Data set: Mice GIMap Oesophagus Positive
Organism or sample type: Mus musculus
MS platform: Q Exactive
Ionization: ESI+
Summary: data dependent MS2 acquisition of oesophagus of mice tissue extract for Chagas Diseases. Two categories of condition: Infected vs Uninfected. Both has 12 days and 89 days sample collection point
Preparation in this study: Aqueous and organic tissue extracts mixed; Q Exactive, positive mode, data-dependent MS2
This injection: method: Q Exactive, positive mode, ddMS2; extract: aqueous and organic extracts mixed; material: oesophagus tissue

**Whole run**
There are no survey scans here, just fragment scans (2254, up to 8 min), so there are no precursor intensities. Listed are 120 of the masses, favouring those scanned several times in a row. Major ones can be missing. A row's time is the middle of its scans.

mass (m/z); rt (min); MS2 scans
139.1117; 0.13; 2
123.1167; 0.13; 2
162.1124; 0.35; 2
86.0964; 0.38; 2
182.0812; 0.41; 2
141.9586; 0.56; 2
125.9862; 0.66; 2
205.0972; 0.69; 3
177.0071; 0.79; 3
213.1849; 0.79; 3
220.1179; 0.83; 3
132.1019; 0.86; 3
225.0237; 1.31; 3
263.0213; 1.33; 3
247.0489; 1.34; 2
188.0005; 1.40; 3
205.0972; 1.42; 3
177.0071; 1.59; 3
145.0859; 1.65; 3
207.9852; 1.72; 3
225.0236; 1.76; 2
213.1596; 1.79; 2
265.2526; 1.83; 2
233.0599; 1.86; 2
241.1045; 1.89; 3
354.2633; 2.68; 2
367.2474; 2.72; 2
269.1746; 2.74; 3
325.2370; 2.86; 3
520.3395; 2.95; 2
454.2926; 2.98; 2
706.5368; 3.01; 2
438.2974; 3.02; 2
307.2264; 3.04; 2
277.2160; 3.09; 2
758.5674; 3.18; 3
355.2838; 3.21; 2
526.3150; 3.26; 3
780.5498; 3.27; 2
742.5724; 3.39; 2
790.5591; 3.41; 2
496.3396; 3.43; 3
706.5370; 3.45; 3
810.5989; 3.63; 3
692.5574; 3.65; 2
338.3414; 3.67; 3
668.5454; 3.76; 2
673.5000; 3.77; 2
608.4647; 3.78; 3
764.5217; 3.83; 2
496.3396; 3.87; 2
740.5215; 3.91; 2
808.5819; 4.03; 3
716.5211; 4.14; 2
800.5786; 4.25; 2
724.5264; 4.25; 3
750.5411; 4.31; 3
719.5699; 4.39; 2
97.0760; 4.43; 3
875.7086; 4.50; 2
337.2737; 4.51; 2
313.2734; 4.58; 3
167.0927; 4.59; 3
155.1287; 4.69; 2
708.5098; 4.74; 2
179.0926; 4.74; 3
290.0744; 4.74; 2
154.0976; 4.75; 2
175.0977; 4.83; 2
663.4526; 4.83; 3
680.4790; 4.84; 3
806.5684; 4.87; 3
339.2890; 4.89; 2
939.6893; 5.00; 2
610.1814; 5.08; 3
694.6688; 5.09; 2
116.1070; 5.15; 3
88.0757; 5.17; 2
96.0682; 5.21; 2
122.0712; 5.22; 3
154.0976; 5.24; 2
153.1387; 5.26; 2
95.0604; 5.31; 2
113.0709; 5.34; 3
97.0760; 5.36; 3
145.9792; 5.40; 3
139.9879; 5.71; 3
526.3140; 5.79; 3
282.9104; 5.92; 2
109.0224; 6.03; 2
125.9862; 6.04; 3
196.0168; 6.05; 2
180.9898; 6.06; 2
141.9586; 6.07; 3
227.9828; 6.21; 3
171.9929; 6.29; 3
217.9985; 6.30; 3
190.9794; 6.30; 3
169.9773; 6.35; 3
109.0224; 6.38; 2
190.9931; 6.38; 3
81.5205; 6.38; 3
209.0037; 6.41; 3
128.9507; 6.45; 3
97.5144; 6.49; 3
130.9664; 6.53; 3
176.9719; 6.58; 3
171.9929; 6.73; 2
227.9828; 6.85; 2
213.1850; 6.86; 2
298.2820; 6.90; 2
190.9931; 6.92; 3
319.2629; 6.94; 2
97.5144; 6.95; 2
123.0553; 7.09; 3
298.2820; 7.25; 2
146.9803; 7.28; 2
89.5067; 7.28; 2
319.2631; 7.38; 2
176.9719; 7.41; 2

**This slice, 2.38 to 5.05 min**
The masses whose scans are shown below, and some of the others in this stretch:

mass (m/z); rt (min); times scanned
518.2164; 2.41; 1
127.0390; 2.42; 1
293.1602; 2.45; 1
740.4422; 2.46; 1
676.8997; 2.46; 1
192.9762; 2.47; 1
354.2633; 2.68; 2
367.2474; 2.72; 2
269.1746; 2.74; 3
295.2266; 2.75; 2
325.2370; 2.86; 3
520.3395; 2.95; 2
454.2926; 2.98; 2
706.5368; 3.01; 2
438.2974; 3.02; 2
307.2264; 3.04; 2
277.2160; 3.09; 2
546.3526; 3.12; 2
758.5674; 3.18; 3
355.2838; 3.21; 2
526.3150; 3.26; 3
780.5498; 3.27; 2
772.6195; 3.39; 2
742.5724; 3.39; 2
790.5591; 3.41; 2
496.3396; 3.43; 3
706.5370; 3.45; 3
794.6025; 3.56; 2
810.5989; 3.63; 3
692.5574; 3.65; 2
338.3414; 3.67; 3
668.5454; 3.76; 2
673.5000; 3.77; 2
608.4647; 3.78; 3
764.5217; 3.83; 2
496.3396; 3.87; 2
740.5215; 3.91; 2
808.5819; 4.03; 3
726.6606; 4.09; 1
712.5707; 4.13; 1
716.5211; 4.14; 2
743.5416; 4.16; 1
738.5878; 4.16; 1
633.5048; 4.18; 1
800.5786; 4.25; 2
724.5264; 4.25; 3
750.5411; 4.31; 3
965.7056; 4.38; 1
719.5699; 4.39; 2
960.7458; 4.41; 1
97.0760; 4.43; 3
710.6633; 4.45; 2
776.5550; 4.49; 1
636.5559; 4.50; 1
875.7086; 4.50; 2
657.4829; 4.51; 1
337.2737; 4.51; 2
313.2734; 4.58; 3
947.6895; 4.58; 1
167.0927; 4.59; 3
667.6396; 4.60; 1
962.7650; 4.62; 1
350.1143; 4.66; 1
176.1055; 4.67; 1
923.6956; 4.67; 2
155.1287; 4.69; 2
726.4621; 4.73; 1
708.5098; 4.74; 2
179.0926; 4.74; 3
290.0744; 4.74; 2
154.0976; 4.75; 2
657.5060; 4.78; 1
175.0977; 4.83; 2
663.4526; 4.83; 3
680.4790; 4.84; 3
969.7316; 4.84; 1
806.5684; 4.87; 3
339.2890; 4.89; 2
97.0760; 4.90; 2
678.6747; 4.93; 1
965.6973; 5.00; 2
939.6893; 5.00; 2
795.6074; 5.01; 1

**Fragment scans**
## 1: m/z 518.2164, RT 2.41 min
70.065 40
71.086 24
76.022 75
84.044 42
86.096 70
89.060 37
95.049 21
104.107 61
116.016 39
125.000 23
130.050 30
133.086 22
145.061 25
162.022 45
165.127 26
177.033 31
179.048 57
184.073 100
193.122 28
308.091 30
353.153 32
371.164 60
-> Formula only (level 4): C22H35N3O9S, [M+H]+.
Annotated peaks: m/z 70.065 C4H8N+ | m/z 71.086 C5H11+ | m/z 76.022 C2H6NS+ | m/z 84.044 C4H6NO+ | m/z 86.096 C5H12N+ | m/z 89.060 C4H9O2+ | m/z 95.049 C6H7O+ | m/z 104.107 C5H14NO+ | m/z 116.016 C4H6NOS+ | m/z 130.050 C5H8NO3+ | m/z 133.086 C6H13O3+ | m/z 145.061 C5H9N2O3+ | m/z 162.022 C5H8NO3S+ | m/z 165.127 C11H17O+ | m/z 193.122 C12H17O2+ | m/z 308.091 C10H18N3O6S+ | m/z 353.153 C17H25N2O4S+ loss of C5H11NO5 | m/z 371.164 C17H27N2O5S+ loss of C5H9NO4

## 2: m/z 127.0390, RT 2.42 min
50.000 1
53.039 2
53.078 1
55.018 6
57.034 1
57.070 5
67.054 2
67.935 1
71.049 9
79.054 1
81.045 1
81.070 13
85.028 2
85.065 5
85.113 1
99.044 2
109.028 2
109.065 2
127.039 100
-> The ion is C6H7O3+.

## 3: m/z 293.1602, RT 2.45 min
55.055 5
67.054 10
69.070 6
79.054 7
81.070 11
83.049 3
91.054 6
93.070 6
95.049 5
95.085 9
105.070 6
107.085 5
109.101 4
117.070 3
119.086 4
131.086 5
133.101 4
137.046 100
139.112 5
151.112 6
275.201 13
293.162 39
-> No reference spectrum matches. Ranked ion formulas (unconfirmed): C14H21N4O3+ 0.59; C14H29O2S2+ 0.10. The first would be C14H20N4O3 as [M+H]+. Assuming C14H21N4O3+: peaks explained: 151.112 C10H15O+, 139.112 C9H15O+, 137.046 C5H5N4O+, 131.086 C10H11+, 107.085 C8H11+, 105.070 C8H9+, 95.085 C7H11+, 95.049 C6H7O+, 93.070 C7H9+, 91.054 C7H7+, 81.070 C6H9+, 79.054 C6H7+, 69.070 C5H9+, 67.054 C5H7+, 55.055 C4H7+.

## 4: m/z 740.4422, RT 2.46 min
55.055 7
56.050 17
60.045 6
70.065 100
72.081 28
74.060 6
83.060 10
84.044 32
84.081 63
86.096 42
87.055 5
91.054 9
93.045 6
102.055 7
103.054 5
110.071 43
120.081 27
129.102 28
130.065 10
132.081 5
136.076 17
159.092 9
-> Ion formula probably C32H66N7O8S2+. This ion alone may not settle the call. Estimated probability 0.52.
Annotated peaks: m/z 55.055 C4H7+ | m/z 56.050 C3H6N+ | m/z 60.045 C2H6NO+ | m/z 70.065 C4H8N+ | m/z 72.081 C4H10N+ | m/z 74.060 C3H8NO+ | m/z 83.060 C4H7N2+ | m/z 84.044 C4H6NO+ | m/z 84.081 C5H10N+ | m/z 86.096 C5H12N+ | m/z 87.055 C3H7N2O+ | m/z 91.054 C7H7+ | m/z 93.045 C5H5N2+ | m/z 102.055 C4H8NO2+ | m/z 103.054 C8H7+ | m/z 110.071 C5H8N3+ | m/z 120.081 C8H10N+ | m/z 129.102 C6H13N2O+ | m/z 130.065 C9H8N+ | m/z 132.081 C9H10N+ | m/z 136.076 C8H10NO+ | m/z 159.092 C10H11N2+

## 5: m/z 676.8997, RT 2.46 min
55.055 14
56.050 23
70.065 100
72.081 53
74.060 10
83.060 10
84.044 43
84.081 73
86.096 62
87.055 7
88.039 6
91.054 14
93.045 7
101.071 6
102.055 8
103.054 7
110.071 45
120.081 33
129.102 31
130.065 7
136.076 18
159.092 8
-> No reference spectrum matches. Formula: undetermined. Small ions: 159.092 C10H11N2+, 136.076 C8H10NO+, 130.065 C9H8N+, 129.102 C6H13N2O+, 120.081 C8H10N+, 110.071 C5H8N3+, 103.054 C8H7+, 102.055 C4H8NO2+, 101.071 C4H9N2O+, 93.045 C5H5N2+, 91.054 C7H7+, 88.039 C3H6NO2+, 87.055 C3H7N2O+, 86.096 C5H12N+, 84.081 C5H10N+, 84.044 C4H6NO+, 83.060 C4H7N2+, 74.060 C3H8NO+, 72.081 C4H10N+, 70.065 C4H8N+, 56.050 C3H6N+, 55.055 C4H7+.

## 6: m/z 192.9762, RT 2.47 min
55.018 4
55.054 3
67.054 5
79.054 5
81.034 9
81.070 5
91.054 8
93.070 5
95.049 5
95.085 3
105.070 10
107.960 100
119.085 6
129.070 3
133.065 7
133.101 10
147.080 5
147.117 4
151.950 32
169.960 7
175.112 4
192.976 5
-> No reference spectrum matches. Formula: undetermined.

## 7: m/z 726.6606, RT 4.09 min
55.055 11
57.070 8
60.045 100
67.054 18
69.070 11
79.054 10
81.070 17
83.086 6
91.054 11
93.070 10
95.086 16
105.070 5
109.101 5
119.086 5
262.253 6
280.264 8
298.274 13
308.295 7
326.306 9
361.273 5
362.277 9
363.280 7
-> Ion formula probably C44H88NO6+. This ion alone may not settle the call. Estimated probability 0.50.
Annotated peaks: m/z 55.055 C4H7+ | m/z 57.070 C4H9+ | m/z 60.045 C2H6NO+ | m/z 67.054 C5H7+ | m/z 69.070 C5H9+ | m/z 79.054 C6H7+ | m/z 81.070 C6H9+ | m/z 83.086 C6H11+ | m/z 91.054 C7H7+ | m/z 93.070 C7H9+ | m/z 95.086 C7H11+ | m/z 105.070 C8H9+ | m/z 109.101 C8H13+ | m/z 119.086 C9H11+ | m/z 262.253 C18H32N+ | m/z 280.264 C18H34NO+ | m/z 298.274 C18H36NO2+ | m/z 308.295 C20H38NO+ | m/z 326.306 C20H40NO2+ | m/z 361.273 C23H37O3+

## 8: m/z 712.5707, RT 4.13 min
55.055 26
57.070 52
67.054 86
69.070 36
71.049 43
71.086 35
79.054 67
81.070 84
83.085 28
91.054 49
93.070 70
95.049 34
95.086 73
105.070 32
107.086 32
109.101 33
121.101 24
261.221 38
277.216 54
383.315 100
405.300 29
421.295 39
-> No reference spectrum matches. Ranked ion formulas (unconfirmed): C41H78NO8+ 0.77. The first would be C41H77NO8 as [M+H]+. Assuming C41H78NO8+: fragments: 383.315 C23H43O4+, 277.216 C18H29O2+, 261.221 C18H29O+, 121.101 C9H13+, 109.101 C8H13+, 107.086 C8H11+, 105.070 C8H9+, 95.086 C7H11+, 95.049 C6H7O+, 93.070 C7H9+, 91.054 C7H7+, 83.085 C6H11+, 81.070 C6H9+, 79.054 C6H7+, 71.086 C5H11+, 71.049 C4H7O+, 69.070 C5H9+, 67.054 C5H7+, 57.070 C4H9+, 55.055 C4H7+.

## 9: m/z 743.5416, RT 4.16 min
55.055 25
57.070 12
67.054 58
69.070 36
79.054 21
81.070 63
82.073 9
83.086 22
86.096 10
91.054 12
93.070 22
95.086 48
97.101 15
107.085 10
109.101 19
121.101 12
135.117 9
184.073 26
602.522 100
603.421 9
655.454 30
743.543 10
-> The ion is C41H77NO8P+. Estimated probability 0.98. Class: Glycerophospholipids. The selected precursor is its M+1 isotope peak.

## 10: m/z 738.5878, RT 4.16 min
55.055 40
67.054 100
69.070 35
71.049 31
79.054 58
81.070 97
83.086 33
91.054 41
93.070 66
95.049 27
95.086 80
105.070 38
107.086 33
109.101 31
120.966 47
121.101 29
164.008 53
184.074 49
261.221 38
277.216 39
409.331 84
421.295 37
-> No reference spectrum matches. Ranked ion formulas (unconfirmed): C43H80NO8+ 0.86. The first would be C43H79NO8 as [M+H]+. Assuming C43H80NO8+: assigned product ions: 421.295 C25H41O5+, 409.331 C25H45O4+, 277.216 C18H29O2+, 261.221 C18H29O+, 121.101 C9H13+, 109.101 C8H13+, 107.086 C8H11+, 105.070 C8H9+, 95.086 C7H11+, 95.049 C6H7O+, 93.070 C7H9+, 91.054 C7H7+, 83.086 C6H11+, 81.070 C6H9+, 79.054 C6H7+, 71.049 C4H7O+, 69.070 C5H9+, 67.054 C5H7+, 55.055 C4H7+.

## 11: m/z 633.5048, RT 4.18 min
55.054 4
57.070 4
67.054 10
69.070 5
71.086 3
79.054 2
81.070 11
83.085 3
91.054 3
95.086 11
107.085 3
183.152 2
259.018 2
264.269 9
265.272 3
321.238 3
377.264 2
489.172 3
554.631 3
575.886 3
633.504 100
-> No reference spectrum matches. Ranked ion formulas (unconfirmed): C34H69N2O8+ 0.59. Assuming C34H69N2O8+: assigned ions: 377.264 C18H37N2O6+, 321.238 C15H33N2O5+, 264.269 C18H34N+, 107.085 C8H11+, 95.086 C7H11+, 91.054 C7H7+, 83.085 C6H11+, 81.070 C6H9+, 79.054 C6H7+, 71.086 C5H11+, 69.070 C5H9+, 67.054 C5H7+, 57.070 C4H9+, 55.054 C4H7+.

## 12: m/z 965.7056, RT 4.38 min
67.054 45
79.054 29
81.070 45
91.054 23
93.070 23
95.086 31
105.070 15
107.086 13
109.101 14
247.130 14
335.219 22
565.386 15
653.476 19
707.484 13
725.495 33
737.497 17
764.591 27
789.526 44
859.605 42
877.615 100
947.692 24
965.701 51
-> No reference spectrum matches. Formula: undetermined. Small ions: 109.101 C8H13+, 107.086 C8H11+, 105.070 C8H9+, 95.086 C7H11+, 93.070 C7H9+, 91.054 C7H7+, 81.070 C6H9+, 79.054 C6H7+, 67.054 C5H7+.

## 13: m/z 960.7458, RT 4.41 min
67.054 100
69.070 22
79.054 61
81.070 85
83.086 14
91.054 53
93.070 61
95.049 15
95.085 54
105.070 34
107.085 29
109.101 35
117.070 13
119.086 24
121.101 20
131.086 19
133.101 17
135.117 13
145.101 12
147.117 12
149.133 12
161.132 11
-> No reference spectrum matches. Formula: undetermined. Small ions: 161.132 C12H17+, 149.133 C11H17+, 147.117 C11H15+, 145.101 C11H13+, 135.117 C10H15+, 133.101 C10H13+, 131.086 C10H11+, 121.101 C9H13+, 119.086 C9H11+, 117.070 C9H9+, 109.101 C8H13+, 107.085 C8H11+, 105.070 C8H9+, 95.085 C7H11+, 95.049 C6H7O+, 93.070 C7H9+, 91.054 C7H7+, 83.086 C6H11+, 81.070 C6H9+, 79.054 C6H7+, 69.070 C5H9+, 67.054 C5H7+.

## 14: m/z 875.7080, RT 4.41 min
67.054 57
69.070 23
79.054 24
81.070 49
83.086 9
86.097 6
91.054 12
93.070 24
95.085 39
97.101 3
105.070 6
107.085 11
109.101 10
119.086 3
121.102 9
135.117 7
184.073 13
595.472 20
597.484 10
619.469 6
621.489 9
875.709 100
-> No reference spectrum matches. Formula: undetermined. Small ions: 135.117 C10H15+, 121.102 C9H13+, 119.086 C9H11+, 109.101 C8H13+, 107.085 C8H11+, 105.070 C8H9+, 97.101 C7H13+, 95.085 C7H11+, 93.070 C7H9+, 91.054 C7H7+, 86.097 C5H12N+, 83.086 C6H11+, 81.070 C6H9+, 79.054 C6H7+, 69.070 C5H9+, 67.054 C5H7+.

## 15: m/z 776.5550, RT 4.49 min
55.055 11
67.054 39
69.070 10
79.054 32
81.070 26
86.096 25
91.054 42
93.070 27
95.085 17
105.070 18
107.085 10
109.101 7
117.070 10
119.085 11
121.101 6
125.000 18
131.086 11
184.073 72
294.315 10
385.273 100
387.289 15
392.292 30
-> Ion formula probably C45H79NO7P+. Estimated probability 0.85. Class: Glycerophospholipids.
Annotated peaks: m/z 55.055 C4H7+ | m/z 67.054 C5H7+ | m/z 69.070 C5H9+ | m/z 79.054 C6H7+ | m/z 81.070 C6H9+ | m/z 86.096 C5H12N+ | m/z 91.054 C7H7+ | m/z 93.070 C7H9+ | m/z 95.085 C7H11+ | m/z 105.070 C8H9+ | m/z 107.085 C8H11+ | m/z 109.101 C8H13+ | m/z 117.070 C9H9+ | m/z 119.085 C9H11+ | m/z 121.101 C9H13+ | m/z 125.000 C2H6O4P+ | m/z 131.086 C10H11+ | m/z 184.073 C5H15NO4P+ | m/z 294.315 C20H40N+ | m/z 385.273 C25H37O3+ | m/z 387.289 C25H39O3+ | m/z 392.292 C20H43NO4P+

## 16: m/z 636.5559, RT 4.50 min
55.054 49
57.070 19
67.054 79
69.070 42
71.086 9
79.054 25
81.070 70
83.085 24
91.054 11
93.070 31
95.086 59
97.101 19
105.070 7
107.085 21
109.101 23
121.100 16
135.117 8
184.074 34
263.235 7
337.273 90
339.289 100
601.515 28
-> [M+NH4]+ of DG 18:1_18:2, C39H70O5 (rule-based lipid annotation).
Annotated peaks: m/z 55.054 C4H7+ | m/z 57.070 C4H9+ | m/z 67.054 C5H7+ | m/z 69.070 C5H9+ | m/z 71.086 C5H11+ | m/z 79.054 C6H7+ | m/z 81.070 C6H9+ | m/z 83.085 C6H11+ | m/z 91.054 C7H7+ | m/z 93.070 C7H9+ | m/z 95.086 C7H11+ | m/z 97.101 C7H13+ | m/z 105.070 C8H9+ | m/z 107.085 C8H11+ | m/z 109.101 C8H13+ | m/z 121.100 C9H13+ | m/z 135.117 C10H15+ | m/z 337.273 C21H37O3+ | m/z 339.289 C21H39O3+

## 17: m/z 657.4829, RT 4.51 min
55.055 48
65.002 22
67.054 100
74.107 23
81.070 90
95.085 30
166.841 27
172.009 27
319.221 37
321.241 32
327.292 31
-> Appears at about the same time as scan 16, and together they fit one molecule, C39H70O5, as [M+NH4]+ there and [M+K]+ here. Going by this scan only: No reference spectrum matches. Ranked ion formulas (unconfirmed): C39H65N2O6+ 0.40. Small ions: 95.085 C7H11+, 81.070 C6H9+, 67.054 C5H7+, 55.055 C4H7+.

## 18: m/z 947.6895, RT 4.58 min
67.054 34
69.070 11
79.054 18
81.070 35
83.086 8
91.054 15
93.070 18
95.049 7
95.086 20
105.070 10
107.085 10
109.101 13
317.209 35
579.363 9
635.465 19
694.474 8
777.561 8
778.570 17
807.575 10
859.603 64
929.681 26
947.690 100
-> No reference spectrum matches. Formula: undetermined. Neutral losses: H2O to 929.681. Small ions: 109.101 C8H13+, 107.085 C8H11+, 105.070 C8H9+, 95.086 C7H11+, 95.049 C6H7O+, 93.070 C7H9+, 91.054 C7H7+, 83.086 C6H11+, 81.070 C6H9+, 79.054 C6H7+, 69.070 C5H9+, 67.054 C5H7+.

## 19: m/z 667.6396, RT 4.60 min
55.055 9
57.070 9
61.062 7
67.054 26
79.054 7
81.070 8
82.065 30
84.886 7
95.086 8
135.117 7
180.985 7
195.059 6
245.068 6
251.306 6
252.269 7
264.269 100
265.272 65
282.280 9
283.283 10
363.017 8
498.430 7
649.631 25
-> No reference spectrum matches. Formula: undetermined. Neutral losses: H2O to 649.631. Small ions: 135.117 C10H15+, 95.086 C7H11+, 82.065 C5H8N+, 81.070 C6H9+, 79.054 C6H7+, 67.054 C5H7+, 57.070 C4H9+, 55.055 C4H7+.

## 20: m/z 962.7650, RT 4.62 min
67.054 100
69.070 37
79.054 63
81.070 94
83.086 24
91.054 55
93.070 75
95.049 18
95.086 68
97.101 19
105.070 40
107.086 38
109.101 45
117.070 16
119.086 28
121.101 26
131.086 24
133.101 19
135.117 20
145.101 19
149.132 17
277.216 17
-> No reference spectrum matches. Formula: undetermined. Small ions: 149.132 C11H17+, 145.101 C11H13+, 135.117 C10H15+, 133.101 C10H13+, 131.086 C10H11+, 121.101 C9H13+, 119.086 C9H11+, 117.070 C9H9+, 109.101 C8H13+, 107.086 C8H11+, 105.070 C8H9+, 97.101 C7H13+, 95.086 C7H11+, 95.049 C6H7O+, 93.070 C7H9+, 91.054 C7H7+, 83.086 C6H11+, 81.070 C6H9+, 79.054 C6H7+, 69.070 C5H9+, 67.054 C5H7+.

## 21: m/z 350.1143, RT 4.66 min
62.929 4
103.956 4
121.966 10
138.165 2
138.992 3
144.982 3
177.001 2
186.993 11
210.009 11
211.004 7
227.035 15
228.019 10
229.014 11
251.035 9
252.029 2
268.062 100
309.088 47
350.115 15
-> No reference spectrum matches. Ranked ion formulas (unconfirmed): C14H21N3NaO4S+ 0.14.

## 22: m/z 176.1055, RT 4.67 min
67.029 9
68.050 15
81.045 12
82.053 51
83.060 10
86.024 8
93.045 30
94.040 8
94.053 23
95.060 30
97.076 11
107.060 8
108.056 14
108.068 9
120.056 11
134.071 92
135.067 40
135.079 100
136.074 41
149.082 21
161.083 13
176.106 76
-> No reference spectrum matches. Formula: undetermined. Small ions: 135.067 C6H7N4+, 134.071 C7H8N3+, 120.056 C6H6N3+, 108.056 C5H6N3+, 107.060 C6H7N2+, 68.050 C4H6N+.

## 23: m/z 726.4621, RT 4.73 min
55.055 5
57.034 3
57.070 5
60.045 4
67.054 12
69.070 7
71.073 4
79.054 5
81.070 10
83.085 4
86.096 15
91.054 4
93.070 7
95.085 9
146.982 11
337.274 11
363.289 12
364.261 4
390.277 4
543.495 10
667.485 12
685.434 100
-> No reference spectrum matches. Formula: undetermined. Small ions: 95.085 C7H11+, 93.070 C7H9+, 86.096 C5H12N+, 81.070 C6H9+, 69.070 C5H9+, 67.054 C5H7+, 57.070 C4H9+.

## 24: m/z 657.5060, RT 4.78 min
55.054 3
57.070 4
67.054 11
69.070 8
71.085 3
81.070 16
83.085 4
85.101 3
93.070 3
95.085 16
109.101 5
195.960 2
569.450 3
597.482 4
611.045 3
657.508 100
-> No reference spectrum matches. Ranked ion formulas (unconfirmed): C36H69N2O8+ 0.16. Small ions: 109.101 C8H13+, 95.085 C7H11+, 93.070 C7H9+, 85.101 C6H13+, 83.085 C6H11+, 81.070 C6H9+, 71.085 C5H11+, 69.070 C5H9+, 67.054 C5H7+, 57.070 C4H9+, 55.054 C4H7+.

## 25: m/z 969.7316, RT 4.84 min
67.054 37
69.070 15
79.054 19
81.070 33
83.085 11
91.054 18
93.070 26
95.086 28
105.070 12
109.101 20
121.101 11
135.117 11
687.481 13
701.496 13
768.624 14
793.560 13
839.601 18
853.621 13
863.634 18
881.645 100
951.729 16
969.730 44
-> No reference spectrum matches. Formula: undetermined. Small ions: 135.117 C10H15+, 121.101 C9H13+, 109.101 C8H13+, 105.070 C8H9+, 95.086 C7H11+, 93.070 C7H9+, 91.054 C7H7+, 83.085 C6H11+, 81.070 C6H9+, 79.054 C6H7+, 69.070 C5H9+, 67.054 C5H7+.

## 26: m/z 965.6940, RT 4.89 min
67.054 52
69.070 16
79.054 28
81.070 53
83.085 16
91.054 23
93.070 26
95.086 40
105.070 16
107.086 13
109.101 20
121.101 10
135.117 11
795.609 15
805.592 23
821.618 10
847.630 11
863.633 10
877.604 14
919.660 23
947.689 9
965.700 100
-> Ion formula probably C59H99KNaO6+. This ion alone may not settle the call. Estimated probability 0.52.
Annotated peaks: m/z 67.054 C5H7+ | m/z 69.070 C5H9+ | m/z 79.054 C6H7+ | m/z 81.070 C6H9+ | m/z 83.085 C6H11+ | m/z 91.054 C7H7+ | m/z 93.070 C7H9+ | m/z 95.086 C7H11+ | m/z 105.070 C8H9+ | m/z 107.086 C8H11+ | m/z 109.101 C8H13+ | m/z 121.101 C9H13+ | m/z 135.117 C10H15+ | m/z 863.633 C56H88KO4+ | m/z 947.689 C59H97KNaO5+ loss of H2O | m/z 965.700 C59H99KNaO6+ precursor

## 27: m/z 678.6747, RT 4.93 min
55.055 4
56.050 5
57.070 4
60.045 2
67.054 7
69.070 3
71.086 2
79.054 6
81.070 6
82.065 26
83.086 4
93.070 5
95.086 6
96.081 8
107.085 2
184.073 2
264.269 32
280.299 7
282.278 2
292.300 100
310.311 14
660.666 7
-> Ion C44H88NO3+, likely [M+H]+ of C44H87NO3; structure open. Estimated probability 0.97. Class: Sphingolipids.
Annotated peaks: m/z 55.055 C4H7+ | m/z 56.050 C3H6N+ | m/z 67.054 C5H7+ | m/z 79.054 C6H7+ | m/z 81.070 C6H9+ | m/z 82.065 C5H8N+ | m/z 93.070 C7H9+ | m/z 95.086 C7H11+ | m/z 96.081 C6H10N+ | m/z 264.269 C18H34N+ | m/z 280.299 C19H38N+ | m/z 292.300 C20H38N+ | m/z 310.311 C20H40NO+ | m/z 660.666 C44H86NO2+ loss of H2O

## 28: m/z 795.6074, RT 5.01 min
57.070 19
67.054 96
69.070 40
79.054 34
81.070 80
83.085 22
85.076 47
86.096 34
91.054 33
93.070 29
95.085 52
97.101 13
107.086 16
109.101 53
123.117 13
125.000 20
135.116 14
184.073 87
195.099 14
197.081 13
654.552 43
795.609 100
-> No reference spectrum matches. Formula: undetermined. Small ions: 123.117 C9H15+, 109.101 C8H13+, 107.086 C8H11+, 97.101 C7H13+, 95.085 C7H11+, 93.070 C7H9+, 91.054 C7H7+, 86.096 C5H12N+, 85.076 C4H9N2+, 83.085 C6H11+, 81.070 C6H9+, 79.054 C6H7+, 69.070 C5H9+, 67.054 C5H7+, 57.070 C4H9+.

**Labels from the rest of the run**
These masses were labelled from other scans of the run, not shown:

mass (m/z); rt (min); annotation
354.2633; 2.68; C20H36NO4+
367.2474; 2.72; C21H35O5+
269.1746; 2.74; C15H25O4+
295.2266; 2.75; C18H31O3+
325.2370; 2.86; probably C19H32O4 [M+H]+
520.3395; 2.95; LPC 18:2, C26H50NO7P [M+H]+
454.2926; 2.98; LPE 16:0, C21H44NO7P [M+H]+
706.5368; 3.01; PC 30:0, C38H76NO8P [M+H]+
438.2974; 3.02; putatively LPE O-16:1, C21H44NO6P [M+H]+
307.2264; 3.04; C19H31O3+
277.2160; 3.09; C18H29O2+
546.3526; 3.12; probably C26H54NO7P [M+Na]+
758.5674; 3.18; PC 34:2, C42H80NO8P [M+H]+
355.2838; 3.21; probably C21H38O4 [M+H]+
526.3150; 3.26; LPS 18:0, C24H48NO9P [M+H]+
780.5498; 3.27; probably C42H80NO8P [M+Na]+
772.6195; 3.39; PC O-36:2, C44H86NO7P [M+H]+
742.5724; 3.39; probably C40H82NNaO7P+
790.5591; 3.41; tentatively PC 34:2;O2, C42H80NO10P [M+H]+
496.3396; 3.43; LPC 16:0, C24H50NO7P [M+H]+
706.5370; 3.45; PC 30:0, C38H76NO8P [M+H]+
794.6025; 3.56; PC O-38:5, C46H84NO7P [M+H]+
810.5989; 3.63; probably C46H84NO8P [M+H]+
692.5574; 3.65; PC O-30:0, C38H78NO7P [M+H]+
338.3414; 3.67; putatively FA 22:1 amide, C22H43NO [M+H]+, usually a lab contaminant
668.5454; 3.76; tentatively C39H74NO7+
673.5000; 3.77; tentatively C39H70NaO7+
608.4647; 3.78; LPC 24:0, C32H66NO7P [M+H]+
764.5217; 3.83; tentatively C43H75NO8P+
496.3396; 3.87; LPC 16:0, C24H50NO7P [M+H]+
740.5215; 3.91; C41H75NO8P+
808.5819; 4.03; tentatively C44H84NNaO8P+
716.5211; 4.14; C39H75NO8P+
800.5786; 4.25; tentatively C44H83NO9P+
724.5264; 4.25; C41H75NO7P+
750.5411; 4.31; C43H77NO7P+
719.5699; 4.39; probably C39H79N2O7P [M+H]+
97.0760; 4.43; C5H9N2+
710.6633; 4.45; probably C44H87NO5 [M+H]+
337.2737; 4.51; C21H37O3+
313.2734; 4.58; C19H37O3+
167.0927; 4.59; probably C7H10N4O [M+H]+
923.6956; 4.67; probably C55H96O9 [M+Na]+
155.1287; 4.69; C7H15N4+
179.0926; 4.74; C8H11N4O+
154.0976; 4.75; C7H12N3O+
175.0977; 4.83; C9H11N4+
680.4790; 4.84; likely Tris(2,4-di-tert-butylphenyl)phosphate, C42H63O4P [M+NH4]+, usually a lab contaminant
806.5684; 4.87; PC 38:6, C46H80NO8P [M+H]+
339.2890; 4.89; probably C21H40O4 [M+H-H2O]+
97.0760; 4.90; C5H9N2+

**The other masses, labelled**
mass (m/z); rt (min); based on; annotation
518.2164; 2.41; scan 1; probably C22H35N3O9S [M+H]+
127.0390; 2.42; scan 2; probably C6H7O3+
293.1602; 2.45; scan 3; unassigned
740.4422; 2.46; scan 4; tentatively C32H66N7O8S2+
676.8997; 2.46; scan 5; unassigned
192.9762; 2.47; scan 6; unassigned
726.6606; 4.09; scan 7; tentatively C44H88NO6+
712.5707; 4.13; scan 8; unassigned
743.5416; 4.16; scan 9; perhaps an isotope peak of C41H77NO8P+
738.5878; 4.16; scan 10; unassigned
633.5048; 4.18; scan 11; unassigned
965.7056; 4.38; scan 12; unassigned
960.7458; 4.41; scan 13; unassigned
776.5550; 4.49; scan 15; tentatively C45H79NO7P+
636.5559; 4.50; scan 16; DG 18:1_18:2, C39H70O5 [M+NH4]+
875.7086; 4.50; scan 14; unassigned
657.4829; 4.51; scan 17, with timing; probably [M+K]+ of the molecule that gives 636.5559 (DG 18:1_18:2)
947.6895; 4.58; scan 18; unassigned
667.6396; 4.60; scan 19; unassigned
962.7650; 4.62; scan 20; unassigned
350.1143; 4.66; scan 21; unassigned
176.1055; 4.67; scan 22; unassigned
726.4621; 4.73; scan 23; unassigned
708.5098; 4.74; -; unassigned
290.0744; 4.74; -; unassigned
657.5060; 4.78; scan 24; unassigned
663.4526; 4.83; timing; probably [M+H]+ of the molecule that gives 680.4790 (likely Tris(2,4-di-tert-butylphenyl)phosphate), usually a lab contaminant
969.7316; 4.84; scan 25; unassigned
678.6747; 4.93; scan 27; probably C44H87NO3 [M+H]+
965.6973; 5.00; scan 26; tentatively C59H99KNaO6+
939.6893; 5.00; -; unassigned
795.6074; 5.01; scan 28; unassigned

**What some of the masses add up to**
- At 4.50 min, 2 masses probably come from one molecule, DG 18:1_18:2 (C39H70O5): 636.5559 [M+NH4]+ and 657.4829 [M+K]+.
- At 4.84 min, 2 masses probably come from one molecule, likely Tris(2,4-di-tert-butylphenyl)phosphate (C42H63O4P), usually a lab contaminant: 680.4790 [M+NH4]+ and 663.4526 [M+H]+.